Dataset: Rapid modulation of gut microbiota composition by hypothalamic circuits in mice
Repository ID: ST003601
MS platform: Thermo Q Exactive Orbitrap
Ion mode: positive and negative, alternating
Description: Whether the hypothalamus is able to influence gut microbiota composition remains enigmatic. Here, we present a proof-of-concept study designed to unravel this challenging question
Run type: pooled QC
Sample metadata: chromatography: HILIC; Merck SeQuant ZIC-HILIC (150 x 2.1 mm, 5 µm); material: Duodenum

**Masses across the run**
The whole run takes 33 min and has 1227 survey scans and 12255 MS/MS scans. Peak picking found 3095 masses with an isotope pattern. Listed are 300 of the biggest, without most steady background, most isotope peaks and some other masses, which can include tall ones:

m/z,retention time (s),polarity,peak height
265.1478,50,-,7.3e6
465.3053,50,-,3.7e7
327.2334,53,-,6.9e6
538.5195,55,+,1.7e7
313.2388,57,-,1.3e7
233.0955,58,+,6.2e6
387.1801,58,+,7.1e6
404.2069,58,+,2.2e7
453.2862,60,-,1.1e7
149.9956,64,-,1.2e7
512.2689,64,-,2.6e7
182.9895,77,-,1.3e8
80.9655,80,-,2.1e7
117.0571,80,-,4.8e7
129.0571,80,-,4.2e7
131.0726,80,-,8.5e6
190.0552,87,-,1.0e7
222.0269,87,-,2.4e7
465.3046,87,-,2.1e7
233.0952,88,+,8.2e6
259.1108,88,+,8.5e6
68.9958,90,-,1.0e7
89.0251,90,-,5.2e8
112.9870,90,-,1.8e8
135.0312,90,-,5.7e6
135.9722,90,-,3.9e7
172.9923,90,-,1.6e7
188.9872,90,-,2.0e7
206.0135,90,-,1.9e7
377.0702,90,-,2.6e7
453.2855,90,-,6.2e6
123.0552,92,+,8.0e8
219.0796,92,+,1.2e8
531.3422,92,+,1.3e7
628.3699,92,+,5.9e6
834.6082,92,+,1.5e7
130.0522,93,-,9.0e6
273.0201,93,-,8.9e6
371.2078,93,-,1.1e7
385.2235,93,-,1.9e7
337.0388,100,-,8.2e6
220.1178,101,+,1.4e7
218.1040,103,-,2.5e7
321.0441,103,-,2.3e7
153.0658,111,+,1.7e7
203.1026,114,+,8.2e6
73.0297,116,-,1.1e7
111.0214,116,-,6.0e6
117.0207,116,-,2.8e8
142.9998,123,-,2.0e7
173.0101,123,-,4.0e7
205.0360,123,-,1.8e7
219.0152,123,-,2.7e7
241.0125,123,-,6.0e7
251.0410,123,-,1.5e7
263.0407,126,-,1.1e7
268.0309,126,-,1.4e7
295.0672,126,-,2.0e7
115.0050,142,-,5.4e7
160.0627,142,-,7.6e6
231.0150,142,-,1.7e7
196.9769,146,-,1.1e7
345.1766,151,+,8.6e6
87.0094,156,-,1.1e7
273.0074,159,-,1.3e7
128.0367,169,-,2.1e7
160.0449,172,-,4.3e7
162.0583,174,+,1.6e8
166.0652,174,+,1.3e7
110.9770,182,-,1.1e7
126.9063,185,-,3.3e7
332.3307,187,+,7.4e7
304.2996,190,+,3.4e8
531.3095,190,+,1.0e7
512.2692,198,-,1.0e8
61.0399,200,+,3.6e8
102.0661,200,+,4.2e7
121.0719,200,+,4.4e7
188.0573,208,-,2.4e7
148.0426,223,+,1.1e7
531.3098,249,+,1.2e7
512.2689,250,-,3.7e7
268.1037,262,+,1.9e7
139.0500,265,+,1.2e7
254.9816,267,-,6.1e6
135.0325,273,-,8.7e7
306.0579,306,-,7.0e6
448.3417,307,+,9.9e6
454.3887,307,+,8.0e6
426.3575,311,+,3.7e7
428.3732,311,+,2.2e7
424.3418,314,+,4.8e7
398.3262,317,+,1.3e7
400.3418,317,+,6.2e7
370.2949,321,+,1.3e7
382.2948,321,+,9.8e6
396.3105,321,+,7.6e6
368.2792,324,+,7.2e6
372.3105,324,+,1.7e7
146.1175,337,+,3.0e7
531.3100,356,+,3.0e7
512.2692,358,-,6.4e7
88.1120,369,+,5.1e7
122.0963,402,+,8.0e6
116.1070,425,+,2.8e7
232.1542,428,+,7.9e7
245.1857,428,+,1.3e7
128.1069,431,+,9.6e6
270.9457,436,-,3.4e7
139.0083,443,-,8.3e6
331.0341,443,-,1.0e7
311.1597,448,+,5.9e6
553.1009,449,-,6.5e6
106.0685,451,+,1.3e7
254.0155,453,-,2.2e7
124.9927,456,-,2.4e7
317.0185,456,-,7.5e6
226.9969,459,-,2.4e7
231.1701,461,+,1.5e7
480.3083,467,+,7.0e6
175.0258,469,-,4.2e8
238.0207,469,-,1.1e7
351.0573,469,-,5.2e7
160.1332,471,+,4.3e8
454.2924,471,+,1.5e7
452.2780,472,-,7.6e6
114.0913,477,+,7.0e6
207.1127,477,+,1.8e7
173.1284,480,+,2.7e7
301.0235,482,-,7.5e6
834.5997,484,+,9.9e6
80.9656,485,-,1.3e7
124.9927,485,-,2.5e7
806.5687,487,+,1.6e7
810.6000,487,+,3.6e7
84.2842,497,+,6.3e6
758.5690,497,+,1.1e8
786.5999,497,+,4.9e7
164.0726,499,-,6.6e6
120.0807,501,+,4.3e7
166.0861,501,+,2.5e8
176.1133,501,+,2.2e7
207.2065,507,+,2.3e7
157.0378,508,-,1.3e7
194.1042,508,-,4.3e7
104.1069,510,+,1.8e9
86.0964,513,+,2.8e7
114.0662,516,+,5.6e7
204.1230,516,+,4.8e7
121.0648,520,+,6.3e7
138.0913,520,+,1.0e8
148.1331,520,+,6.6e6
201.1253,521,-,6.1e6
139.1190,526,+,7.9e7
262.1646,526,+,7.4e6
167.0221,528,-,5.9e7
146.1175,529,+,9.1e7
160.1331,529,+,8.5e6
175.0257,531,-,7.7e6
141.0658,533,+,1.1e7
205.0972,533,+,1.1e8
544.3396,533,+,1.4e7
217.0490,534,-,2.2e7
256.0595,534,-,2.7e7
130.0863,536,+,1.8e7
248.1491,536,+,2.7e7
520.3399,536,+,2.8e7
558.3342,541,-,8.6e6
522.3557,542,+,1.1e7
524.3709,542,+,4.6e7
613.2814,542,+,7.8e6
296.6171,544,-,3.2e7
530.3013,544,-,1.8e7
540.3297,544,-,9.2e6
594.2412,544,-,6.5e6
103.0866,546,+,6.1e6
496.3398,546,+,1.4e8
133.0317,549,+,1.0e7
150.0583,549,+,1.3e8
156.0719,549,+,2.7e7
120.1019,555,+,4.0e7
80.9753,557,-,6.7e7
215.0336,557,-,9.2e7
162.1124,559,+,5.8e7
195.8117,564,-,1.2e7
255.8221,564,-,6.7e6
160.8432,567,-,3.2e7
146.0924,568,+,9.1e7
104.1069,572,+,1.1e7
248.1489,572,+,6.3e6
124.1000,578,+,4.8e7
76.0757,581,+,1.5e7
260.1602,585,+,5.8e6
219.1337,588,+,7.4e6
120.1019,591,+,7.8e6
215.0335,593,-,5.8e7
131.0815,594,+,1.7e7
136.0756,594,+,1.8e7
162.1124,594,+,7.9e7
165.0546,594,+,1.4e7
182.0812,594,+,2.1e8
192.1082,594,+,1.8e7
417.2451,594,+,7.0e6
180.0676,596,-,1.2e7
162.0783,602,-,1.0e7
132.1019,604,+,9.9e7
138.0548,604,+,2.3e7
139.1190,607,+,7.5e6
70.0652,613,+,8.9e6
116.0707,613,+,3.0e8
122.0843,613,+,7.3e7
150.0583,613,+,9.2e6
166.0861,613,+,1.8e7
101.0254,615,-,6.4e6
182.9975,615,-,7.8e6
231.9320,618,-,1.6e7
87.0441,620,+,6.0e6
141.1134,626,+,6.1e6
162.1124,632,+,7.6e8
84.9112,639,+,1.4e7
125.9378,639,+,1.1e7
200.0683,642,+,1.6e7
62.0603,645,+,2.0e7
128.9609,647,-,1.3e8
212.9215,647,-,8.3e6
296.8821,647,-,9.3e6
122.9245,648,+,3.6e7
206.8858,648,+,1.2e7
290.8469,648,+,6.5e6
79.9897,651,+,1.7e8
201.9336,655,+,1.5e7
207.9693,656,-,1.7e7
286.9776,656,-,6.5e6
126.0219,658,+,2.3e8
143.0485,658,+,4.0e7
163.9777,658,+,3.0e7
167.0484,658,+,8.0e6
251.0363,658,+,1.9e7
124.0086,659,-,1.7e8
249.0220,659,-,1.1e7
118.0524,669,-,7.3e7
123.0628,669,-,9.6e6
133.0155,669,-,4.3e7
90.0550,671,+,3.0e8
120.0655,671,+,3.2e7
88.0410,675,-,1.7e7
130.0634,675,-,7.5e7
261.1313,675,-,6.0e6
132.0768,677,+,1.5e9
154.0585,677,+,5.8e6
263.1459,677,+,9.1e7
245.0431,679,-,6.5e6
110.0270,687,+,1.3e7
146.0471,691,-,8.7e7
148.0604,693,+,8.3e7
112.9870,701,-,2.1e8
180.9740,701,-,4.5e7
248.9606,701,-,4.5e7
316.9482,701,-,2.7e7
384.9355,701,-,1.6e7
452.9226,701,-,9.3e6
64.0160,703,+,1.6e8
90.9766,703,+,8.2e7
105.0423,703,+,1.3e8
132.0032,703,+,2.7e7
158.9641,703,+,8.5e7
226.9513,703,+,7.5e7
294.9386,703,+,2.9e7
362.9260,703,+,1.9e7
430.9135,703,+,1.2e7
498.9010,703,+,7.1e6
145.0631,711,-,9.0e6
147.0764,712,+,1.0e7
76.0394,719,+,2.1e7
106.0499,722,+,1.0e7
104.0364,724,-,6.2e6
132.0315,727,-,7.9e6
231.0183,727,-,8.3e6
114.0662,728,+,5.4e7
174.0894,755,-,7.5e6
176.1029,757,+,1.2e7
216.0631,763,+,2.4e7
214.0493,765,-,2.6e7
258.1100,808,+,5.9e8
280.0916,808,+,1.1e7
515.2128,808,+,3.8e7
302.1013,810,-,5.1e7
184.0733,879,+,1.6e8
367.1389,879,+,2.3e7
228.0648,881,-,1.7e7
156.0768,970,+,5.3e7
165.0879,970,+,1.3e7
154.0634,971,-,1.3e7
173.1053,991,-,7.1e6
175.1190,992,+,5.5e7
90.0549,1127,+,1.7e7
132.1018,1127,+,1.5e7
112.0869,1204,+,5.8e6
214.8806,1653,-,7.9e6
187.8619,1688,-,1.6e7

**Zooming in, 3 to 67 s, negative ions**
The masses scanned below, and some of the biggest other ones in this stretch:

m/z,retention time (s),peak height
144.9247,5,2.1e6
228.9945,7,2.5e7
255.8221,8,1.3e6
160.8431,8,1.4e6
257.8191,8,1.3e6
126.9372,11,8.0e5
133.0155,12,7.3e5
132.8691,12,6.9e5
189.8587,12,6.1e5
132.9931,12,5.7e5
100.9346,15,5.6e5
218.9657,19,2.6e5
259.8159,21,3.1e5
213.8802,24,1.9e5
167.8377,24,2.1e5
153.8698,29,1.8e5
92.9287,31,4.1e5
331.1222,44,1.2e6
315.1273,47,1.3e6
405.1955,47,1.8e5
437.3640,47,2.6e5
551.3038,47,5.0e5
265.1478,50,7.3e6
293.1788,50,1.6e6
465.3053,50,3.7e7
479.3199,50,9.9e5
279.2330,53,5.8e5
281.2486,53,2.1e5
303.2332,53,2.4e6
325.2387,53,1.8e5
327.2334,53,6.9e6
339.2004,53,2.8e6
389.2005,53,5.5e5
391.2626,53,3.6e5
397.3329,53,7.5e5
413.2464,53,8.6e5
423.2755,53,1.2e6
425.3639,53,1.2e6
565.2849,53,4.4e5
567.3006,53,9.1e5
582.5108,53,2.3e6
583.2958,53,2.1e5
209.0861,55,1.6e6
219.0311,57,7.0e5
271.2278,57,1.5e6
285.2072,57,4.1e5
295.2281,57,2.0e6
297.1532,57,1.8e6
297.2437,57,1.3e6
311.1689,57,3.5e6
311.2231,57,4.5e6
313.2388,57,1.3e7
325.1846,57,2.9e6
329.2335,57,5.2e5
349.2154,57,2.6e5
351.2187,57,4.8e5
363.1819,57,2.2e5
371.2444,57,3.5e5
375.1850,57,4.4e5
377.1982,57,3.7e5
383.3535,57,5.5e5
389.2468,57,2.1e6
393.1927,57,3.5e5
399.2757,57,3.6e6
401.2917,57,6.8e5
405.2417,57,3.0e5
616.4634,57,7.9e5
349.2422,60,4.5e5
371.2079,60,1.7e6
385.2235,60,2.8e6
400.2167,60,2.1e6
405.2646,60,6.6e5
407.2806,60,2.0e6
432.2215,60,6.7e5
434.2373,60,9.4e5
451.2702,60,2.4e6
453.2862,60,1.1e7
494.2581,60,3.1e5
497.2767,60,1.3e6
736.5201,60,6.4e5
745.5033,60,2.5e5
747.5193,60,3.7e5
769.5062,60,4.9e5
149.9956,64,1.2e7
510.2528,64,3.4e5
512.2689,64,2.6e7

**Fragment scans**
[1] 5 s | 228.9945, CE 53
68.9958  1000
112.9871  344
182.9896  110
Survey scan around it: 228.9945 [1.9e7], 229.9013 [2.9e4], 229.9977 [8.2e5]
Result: The ion is C4H3F6O4-.
Peak formulas, by exact mass:
- m/z 68.9958 CF3-
- m/z 182.9896 C3HF6O2- loss of CH2O2

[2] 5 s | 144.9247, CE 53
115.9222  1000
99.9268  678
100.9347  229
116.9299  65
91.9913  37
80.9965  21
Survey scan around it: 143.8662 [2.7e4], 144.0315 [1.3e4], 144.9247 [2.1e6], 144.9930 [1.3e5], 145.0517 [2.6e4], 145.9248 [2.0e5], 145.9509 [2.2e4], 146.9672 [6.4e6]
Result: Likely inorganic or metal-containing ion.

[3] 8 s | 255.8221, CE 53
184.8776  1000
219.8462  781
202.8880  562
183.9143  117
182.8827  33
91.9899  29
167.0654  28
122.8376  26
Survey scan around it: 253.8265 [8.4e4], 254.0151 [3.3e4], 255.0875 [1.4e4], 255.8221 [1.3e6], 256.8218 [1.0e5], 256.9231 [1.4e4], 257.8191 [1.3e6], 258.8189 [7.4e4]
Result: Likely inorganic or metal-containing ion.

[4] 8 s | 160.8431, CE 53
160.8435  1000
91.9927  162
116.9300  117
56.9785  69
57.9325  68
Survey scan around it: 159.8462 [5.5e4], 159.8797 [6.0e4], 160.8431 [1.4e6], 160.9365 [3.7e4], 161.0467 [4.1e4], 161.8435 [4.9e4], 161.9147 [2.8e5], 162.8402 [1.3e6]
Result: Likely inorganic or metal-containing ion.

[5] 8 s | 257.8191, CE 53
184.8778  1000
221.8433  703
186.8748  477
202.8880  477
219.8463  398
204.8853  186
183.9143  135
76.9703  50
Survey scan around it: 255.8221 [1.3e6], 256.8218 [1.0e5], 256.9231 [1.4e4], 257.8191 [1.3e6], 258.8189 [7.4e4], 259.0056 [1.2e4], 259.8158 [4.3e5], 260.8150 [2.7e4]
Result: Likely inorganic or metal-containing ion.

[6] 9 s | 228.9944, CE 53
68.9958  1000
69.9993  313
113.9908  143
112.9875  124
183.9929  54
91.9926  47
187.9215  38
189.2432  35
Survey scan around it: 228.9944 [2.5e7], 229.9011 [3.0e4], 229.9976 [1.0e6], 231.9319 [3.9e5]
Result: The ion is C4H3F6O4-. A better scan would help confirm this.
Peak formulas, by exact mass:
- m/z 68.9958 CF3-

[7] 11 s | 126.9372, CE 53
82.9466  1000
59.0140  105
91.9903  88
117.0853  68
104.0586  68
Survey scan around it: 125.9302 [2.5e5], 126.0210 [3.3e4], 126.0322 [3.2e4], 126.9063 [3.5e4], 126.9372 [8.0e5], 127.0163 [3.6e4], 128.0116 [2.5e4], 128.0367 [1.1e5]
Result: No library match. No formula scored well. Losses from the precursor: CO2 to 82.9466.

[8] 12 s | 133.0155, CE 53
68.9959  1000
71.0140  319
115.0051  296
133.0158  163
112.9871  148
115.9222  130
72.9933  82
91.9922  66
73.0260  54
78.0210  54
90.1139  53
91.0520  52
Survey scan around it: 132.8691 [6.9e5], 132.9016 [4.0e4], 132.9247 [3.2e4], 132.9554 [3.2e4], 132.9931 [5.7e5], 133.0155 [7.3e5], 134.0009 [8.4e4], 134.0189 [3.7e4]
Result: Best ion formula, uncertain: C5HN4O-. A better scan would help confirm this. Some main peaks are unassigned, so the spectrum may be mixed. The spectrum may be mixed.

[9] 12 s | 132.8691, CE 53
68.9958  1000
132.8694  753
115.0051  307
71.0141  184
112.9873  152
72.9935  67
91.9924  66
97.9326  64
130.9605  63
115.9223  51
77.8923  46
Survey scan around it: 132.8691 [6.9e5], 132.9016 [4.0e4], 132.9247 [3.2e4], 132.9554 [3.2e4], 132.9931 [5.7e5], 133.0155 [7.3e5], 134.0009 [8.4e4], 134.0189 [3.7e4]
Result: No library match. No formula scored well. The spectrum may be mixed.

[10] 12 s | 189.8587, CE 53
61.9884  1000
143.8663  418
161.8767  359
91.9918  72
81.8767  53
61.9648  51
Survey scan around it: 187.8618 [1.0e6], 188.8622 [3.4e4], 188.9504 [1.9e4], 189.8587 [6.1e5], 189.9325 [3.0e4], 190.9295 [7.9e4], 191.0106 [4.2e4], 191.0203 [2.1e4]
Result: Likely inorganic or metal-containing ion. A better scan would help confirm this.

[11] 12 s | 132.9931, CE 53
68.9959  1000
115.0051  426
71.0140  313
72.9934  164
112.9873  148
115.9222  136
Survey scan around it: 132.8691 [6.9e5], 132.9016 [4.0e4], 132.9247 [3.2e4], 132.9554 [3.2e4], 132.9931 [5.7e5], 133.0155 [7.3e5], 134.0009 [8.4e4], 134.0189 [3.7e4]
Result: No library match. No formula scored well. Low-mass fragments fit 71.0140 C3H3O2-. The spectrum may be mixed.

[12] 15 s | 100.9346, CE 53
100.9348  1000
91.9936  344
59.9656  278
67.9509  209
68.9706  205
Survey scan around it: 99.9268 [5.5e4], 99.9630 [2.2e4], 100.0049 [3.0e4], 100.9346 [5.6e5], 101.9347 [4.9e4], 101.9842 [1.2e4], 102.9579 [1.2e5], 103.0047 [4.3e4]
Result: Likely inorganic or metal-containing ion.

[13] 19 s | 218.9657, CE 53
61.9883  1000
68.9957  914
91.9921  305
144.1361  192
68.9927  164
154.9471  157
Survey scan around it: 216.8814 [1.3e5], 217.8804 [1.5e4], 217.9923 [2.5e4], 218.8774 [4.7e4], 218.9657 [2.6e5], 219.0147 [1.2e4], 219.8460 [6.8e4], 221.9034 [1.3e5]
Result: Best ion formula, uncertain: C3H2ClF6O2-. A better scan would help confirm this. Some main peaks are unassigned, so the spectrum may be mixed.

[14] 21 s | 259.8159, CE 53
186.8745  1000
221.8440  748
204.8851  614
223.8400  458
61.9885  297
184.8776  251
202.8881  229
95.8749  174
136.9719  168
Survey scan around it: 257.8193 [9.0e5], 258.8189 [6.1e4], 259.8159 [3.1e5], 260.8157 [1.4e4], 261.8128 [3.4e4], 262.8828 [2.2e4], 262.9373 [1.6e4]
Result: Likely inorganic or metal-containing ion.

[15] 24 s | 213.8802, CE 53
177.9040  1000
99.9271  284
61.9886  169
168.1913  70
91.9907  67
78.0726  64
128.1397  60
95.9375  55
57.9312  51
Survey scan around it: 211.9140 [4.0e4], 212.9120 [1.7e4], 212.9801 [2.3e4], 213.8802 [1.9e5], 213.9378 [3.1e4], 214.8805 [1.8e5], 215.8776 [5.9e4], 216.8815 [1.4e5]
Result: Likely inorganic or metal-containing ion.

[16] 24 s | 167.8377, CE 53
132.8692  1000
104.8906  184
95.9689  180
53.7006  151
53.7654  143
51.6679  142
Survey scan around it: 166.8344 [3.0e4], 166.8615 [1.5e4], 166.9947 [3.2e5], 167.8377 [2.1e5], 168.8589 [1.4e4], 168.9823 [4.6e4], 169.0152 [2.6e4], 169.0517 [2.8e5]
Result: Likely inorganic or metal-containing ion.

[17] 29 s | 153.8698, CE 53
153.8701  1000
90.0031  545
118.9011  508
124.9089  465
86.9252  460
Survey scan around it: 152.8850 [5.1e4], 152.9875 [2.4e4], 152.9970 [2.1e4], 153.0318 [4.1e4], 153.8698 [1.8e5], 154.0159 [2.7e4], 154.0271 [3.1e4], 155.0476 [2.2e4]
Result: Likely inorganic or metal-containing ion.

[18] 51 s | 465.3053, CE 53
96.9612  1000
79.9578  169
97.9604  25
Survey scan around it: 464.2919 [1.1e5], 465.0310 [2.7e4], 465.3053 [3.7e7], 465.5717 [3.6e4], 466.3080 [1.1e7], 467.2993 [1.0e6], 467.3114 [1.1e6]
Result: The ion is C27H45O4S-. A better scan would help confirm this.

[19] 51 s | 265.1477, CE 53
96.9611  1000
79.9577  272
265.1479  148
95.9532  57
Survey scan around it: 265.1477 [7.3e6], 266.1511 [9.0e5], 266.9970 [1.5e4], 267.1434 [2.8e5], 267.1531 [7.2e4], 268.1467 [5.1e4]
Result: Likely inorganic or metal-containing ion. A better scan would help confirm this.

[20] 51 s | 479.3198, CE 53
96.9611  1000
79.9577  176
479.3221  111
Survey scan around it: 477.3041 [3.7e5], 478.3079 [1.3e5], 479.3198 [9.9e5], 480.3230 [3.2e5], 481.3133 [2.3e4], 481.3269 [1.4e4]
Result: C28H47O4S-; most likely C28H48O4S as [M-H]-. No structure assigned. Class: Steroids and steroid derivatives.
Peak formulas, by exact mass:
- m/z 96.9611 HO4S-
- m/z 479.3221 precursor

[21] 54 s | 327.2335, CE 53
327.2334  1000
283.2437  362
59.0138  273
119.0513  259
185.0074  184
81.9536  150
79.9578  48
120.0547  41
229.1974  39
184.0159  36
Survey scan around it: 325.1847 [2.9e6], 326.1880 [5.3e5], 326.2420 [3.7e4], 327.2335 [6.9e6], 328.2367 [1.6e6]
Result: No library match. No formula scored well. Losses from the precursor: CO2 to 283.2437. Low-mass fragments fit 59.0138 C2H3O2-.

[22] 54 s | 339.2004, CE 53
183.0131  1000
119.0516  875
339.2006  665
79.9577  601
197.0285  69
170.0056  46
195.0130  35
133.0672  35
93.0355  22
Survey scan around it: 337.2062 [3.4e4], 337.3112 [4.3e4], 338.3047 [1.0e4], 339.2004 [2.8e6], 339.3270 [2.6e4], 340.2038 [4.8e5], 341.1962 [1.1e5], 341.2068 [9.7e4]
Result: Probably not a sample metabolite as such: calcium adduct ion, CaC13H35N2O3S-.

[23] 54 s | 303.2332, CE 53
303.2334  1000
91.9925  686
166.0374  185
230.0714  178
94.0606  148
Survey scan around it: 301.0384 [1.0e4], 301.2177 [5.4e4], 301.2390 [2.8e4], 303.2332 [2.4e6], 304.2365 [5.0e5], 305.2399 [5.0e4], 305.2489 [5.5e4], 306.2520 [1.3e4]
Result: Best ion formula, uncertain: C20H31O2-. A better scan would help confirm this. Some main peaks are unassigned, so the spectrum may be mixed.

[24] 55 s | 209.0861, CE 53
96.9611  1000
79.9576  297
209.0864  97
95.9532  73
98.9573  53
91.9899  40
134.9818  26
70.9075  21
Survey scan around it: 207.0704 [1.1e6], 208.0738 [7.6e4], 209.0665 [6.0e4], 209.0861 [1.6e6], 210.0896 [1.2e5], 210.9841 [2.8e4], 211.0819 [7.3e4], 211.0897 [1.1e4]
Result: Likely inorganic or metal-containing ion.

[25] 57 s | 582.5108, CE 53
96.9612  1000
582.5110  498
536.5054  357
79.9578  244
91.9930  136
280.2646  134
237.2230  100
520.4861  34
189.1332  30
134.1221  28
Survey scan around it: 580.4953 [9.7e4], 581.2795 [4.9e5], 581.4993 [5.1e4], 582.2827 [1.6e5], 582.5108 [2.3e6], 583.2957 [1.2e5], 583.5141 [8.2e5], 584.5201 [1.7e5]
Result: The ion is C35H68NO5-. A better scan would help confirm this. Some main peaks are unassigned, so the spectrum may be mixed.

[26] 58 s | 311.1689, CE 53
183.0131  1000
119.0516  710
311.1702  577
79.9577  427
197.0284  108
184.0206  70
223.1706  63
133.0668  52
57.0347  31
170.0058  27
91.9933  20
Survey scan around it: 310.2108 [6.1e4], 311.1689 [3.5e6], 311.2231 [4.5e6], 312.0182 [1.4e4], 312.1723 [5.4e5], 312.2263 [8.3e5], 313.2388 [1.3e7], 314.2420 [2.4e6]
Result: C17H27O3S-; most likely C17H28O3S as [M-H]-. No structure assigned. The spectrum may be mixed.
Ranked candidates for C17H28O3S [M-H]-:
- 4-undecan-3-ylbenzenesulfonic acid, CCCCCCCCC(CC)c1ccc(S(=O)(=O)O)cc1 0.10
- C11-LAS, CCCCCCC(CCCC)c1ccc(S(=O)(=O)O)cc1 0.07
- 4-undecan-6-ylbenzenesulfonic acid, CCCCCC(CCCCC)c1ccc(S(=O)(=O)O)cc1 0.05
- 4-undecan-2-ylbenzenesulfonic acid, CCCCCCCCCC(C)c1ccc(S(=O)(=O)O)cc1 0.04
- something else 0.74
Peak formulas, by exact mass:
- m/z 133.0668 C9H9O-
- m/z 183.0131 C8H7O3S-
- m/z 197.0284 C9H9O3S-
- m/z 223.1706 C14H23O2- loss of C3H4OS
- m/z 311.1702 precursor

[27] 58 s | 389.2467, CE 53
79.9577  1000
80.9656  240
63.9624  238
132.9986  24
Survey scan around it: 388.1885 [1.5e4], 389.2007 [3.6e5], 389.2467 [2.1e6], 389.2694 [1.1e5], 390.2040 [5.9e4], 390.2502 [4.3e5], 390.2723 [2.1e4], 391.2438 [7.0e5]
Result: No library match. Tentative formulas, best first: C19H37N2O4S- 0.23.

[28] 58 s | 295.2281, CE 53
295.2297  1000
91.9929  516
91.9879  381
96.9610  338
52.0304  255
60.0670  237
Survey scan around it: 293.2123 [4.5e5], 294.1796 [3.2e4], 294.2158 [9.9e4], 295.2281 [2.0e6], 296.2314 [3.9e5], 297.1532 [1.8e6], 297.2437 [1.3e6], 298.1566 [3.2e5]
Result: Best ion formula, uncertain: C18H31O3-. A better scan would help confirm this. Some main peaks are unassigned, so the spectrum may be mixed.

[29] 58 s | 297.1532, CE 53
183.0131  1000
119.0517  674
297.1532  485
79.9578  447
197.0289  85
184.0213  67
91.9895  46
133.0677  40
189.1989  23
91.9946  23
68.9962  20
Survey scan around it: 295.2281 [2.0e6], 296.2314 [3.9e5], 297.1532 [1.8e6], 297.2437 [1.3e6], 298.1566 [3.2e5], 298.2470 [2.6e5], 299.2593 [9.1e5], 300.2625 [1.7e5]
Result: [M-H]- of C16H26O3S; a weak lead is 4-decan-3-ylbenzenesulfonic acid, CCCCCCCC(CC)c1ccc(S(=O)(=O)O)cc1 or something close to it.
Ranked candidates for C16H26O3S [M-H]-:
- 4-decan-3-ylbenzenesulfonic acid, CCCCCCCC(CC)c1ccc(S(=O)(=O)O)cc1 0.26
- 4-decan-5-ylbenzenesulfonic acid, CCCCCC(CCCC)c1ccc(S(=O)(=O)O)cc1 0.13
- C10-LAS, CCCCCCC(CCC)c1ccc(S(=O)(=O)O)cc1 0.10
- 4-decan-2-ylbenzenesulfonic acid, CCCCCCCCC(C)c1ccc(S(=O)(=O)O)cc1 0.09
- something else 0.42
Peak formulas, by exact mass:
- m/z 183.0131 C8H7O3S-
- m/z 197.0289 C9H9O3S-
- m/z 297.1532 precursor

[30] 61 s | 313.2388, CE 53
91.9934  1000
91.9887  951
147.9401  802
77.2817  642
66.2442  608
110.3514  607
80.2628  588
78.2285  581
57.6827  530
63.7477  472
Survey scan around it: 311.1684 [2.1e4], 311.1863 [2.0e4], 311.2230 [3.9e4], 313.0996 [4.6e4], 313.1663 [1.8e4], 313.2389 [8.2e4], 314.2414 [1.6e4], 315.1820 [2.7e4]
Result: Best ion formula, uncertain: C18H33O4-. Some main peaks are unassigned, so the spectrum may be mixed.

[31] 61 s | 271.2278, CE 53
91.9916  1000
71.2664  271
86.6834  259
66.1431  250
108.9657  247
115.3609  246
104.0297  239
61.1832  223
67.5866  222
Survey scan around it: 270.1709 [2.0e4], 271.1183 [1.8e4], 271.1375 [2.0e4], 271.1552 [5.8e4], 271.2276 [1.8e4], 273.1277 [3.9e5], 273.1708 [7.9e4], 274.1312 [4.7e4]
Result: Best ion formula, uncertain: C16H31O3-. Some main peaks are unassigned, so the spectrum may be mixed. The spectrum may be mixed.

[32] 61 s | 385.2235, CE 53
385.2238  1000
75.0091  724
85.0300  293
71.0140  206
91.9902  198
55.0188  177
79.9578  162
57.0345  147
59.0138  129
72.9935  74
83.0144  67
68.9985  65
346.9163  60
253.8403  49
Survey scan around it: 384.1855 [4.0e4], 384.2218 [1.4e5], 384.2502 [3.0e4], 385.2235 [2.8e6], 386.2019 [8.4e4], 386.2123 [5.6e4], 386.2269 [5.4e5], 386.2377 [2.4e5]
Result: Best ion formula, uncertain: C20H33O7-.
Peak formulas, by exact mass:
- m/z 55.0188 C3H3O-
- m/z 57.0345 C3H5O-
- m/z 59.0138 C2H3O2-
- m/z 68.9985 C3HO2-
- m/z 71.0140 C3H3O2-
- m/z 72.9935 C2HO3-
- m/z 75.0091 C2H3O3-
- m/z 83.0144 C4H3O2-
- m/z 85.0300 C4H5O2-
- m/z 385.2238 precursor

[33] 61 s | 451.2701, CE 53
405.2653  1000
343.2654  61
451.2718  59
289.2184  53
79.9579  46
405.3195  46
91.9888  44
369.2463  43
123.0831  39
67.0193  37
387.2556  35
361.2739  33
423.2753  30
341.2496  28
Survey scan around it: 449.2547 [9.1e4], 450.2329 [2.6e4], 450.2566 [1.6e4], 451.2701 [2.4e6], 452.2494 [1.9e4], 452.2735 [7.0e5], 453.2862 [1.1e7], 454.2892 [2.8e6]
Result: Level 3: C24H38O5 | [M+HCOO]- | 3-Dehydrocholic acid or isomer | O=C(O)CCC(C)C1CCC2C3C(O)CC4CC(=O)CCC4(C)C3CC(O)C12C The isomer 7-Ketodeoxycholic acid (CC(CCC(=O)O)C1CCC2C3C(=O)CC4CC(O)CCC4(C)C3CC(O)C12C) fits about as well.
Peak formulas, by exact mass:
- m/z 289.2184 C19H29O2-
- m/z 341.2496 C23H33O2-
- m/z 343.2654 C23H35O2-
- m/z 405.2653 C24H37O5- loss of CH2O2
- m/z 451.2718 precursor

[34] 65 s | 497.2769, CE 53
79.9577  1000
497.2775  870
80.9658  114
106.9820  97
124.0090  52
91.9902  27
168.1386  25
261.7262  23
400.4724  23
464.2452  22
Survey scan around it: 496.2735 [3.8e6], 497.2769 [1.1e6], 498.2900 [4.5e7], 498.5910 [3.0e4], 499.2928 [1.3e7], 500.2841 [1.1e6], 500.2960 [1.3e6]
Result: Best ion formula, uncertain: C26H41O9-. Another ion of the same compound would help confirm this. Some main peaks are unassigned, so the spectrum may be mixed.

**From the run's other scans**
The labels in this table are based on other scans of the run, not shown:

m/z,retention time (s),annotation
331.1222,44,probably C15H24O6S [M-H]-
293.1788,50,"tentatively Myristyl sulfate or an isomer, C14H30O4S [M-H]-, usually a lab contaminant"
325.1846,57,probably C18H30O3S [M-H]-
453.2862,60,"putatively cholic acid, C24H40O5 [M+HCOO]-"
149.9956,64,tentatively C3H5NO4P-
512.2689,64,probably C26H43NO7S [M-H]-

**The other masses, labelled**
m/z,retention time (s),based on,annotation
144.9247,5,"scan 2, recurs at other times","probably an inorganic or metal-containing ion (perhaps background, or a peak's tail)"
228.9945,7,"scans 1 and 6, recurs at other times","C4H3F6O4- (perhaps background, or a peak's tail)"
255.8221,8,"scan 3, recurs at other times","probably an inorganic or metal-containing ion (perhaps background, or a peak's tail)"
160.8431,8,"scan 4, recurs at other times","probably an inorganic or metal-containing ion (perhaps background, or a peak's tail)"
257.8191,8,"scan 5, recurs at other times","probably an inorganic or metal-containing ion (perhaps background, or a peak's tail)"
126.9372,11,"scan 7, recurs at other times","no label (perhaps background, or a peak's tail)"
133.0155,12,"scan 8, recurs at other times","tentatively C5HN4O- (the spectrum may be mixed) (perhaps background, or a peak's tail)"
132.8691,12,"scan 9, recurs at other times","no label (perhaps background, or a peak's tail)"
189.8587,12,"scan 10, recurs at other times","probably an inorganic or metal-containing ion (perhaps background, or a peak's tail)"
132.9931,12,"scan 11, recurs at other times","no label (perhaps background, or a peak's tail)"
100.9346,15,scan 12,probably an inorganic or metal-containing ion
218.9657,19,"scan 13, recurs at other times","tentatively C3H2ClF6O2- (the spectrum may be mixed) (perhaps background, or a peak's tail)"
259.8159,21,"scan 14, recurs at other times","probably an inorganic or metal-containing ion (perhaps background, or a peak's tail)"
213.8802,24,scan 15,probably an inorganic or metal-containing ion
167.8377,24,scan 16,probably an inorganic or metal-containing ion
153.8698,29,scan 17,probably an inorganic or metal-containing ion
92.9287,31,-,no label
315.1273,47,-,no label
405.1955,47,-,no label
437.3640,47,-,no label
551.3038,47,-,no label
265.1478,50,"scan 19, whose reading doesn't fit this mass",no label
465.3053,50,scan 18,probably C27H45O4S-
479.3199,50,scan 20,probably C28H48O4S [M-H]-
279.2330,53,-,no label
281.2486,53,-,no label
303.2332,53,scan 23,tentatively C20H31O2- (the spectrum may be mixed)
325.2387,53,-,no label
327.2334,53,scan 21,no label
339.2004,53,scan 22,probably a calcium adduct ion
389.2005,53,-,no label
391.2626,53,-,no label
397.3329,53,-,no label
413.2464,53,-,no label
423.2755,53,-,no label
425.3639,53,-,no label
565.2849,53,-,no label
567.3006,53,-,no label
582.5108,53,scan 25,probably C35H68NO5- (the spectrum may be mixed)
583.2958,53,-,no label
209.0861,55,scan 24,probably an inorganic or metal-containing ion
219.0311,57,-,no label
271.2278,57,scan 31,tentatively C16H31O3- (the spectrum may be mixed)
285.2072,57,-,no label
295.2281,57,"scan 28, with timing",probably [M-H-H2O]- of the molecule that gives 313.2388 (tentatively C18H34O4)
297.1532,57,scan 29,"tentatively 4-decan-3-ylbenzenesulfonic acid or an isomer, C16H26O3S [M-H]-, usually a lab contaminant"
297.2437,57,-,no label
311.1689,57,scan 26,probably C17H28O3S [M-H]- (the spectrum may be mixed)
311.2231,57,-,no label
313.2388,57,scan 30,"tentatively C18H33O4- (the spectrum may be mixed), which with 349.2154 and 295.2281 fits [M-H]- of C18H34O4"
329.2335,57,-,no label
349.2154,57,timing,probably [M+Cl]- of the molecule that gives 313.2388 (tentatively C18H34O4)
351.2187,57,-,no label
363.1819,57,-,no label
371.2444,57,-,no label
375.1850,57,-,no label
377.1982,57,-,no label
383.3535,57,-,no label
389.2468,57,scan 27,no label
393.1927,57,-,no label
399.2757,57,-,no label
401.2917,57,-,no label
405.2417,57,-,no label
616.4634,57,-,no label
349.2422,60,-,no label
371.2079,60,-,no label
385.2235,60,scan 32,tentatively C20H33O7-
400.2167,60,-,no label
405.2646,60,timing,probably [M-H]- of the molecule that gives 451.2702 (tentatively 3-Dehydrocholic acid or an isomer)
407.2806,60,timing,probably [M-H]- of the molecule that gives 453.2862 (putatively cholic acid)
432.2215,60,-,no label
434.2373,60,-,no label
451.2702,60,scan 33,"tentatively 3-Dehydrocholic acid or an isomer, C24H38O5 [M+HCOO]-"
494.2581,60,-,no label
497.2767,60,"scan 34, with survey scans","probably an isotope peak of 496.2735, and not the ion that its scan alone suggests"
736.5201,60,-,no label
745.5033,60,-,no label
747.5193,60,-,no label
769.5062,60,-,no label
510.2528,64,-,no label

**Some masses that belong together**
- At 57 s, 3 masses probably come from one molecule, C18H34O4: 313.2388 [M-H]-, 349.2154 [M+Cl]- and 295.2281 [M-H-H2O]-.
- At 60 s, 2 masses probably come from one molecule, putatively cholic acid (C24H40O5): 453.2862 [M+HCOO]- and 407.2806 [M-H]-.
- At 60 s, 2 masses probably come from one molecule, tentatively 3-Dehydrocholic acid or an isomer (C24H38O5): 451.2702 [M+HCOO]- and 405.2646 [M-H]-.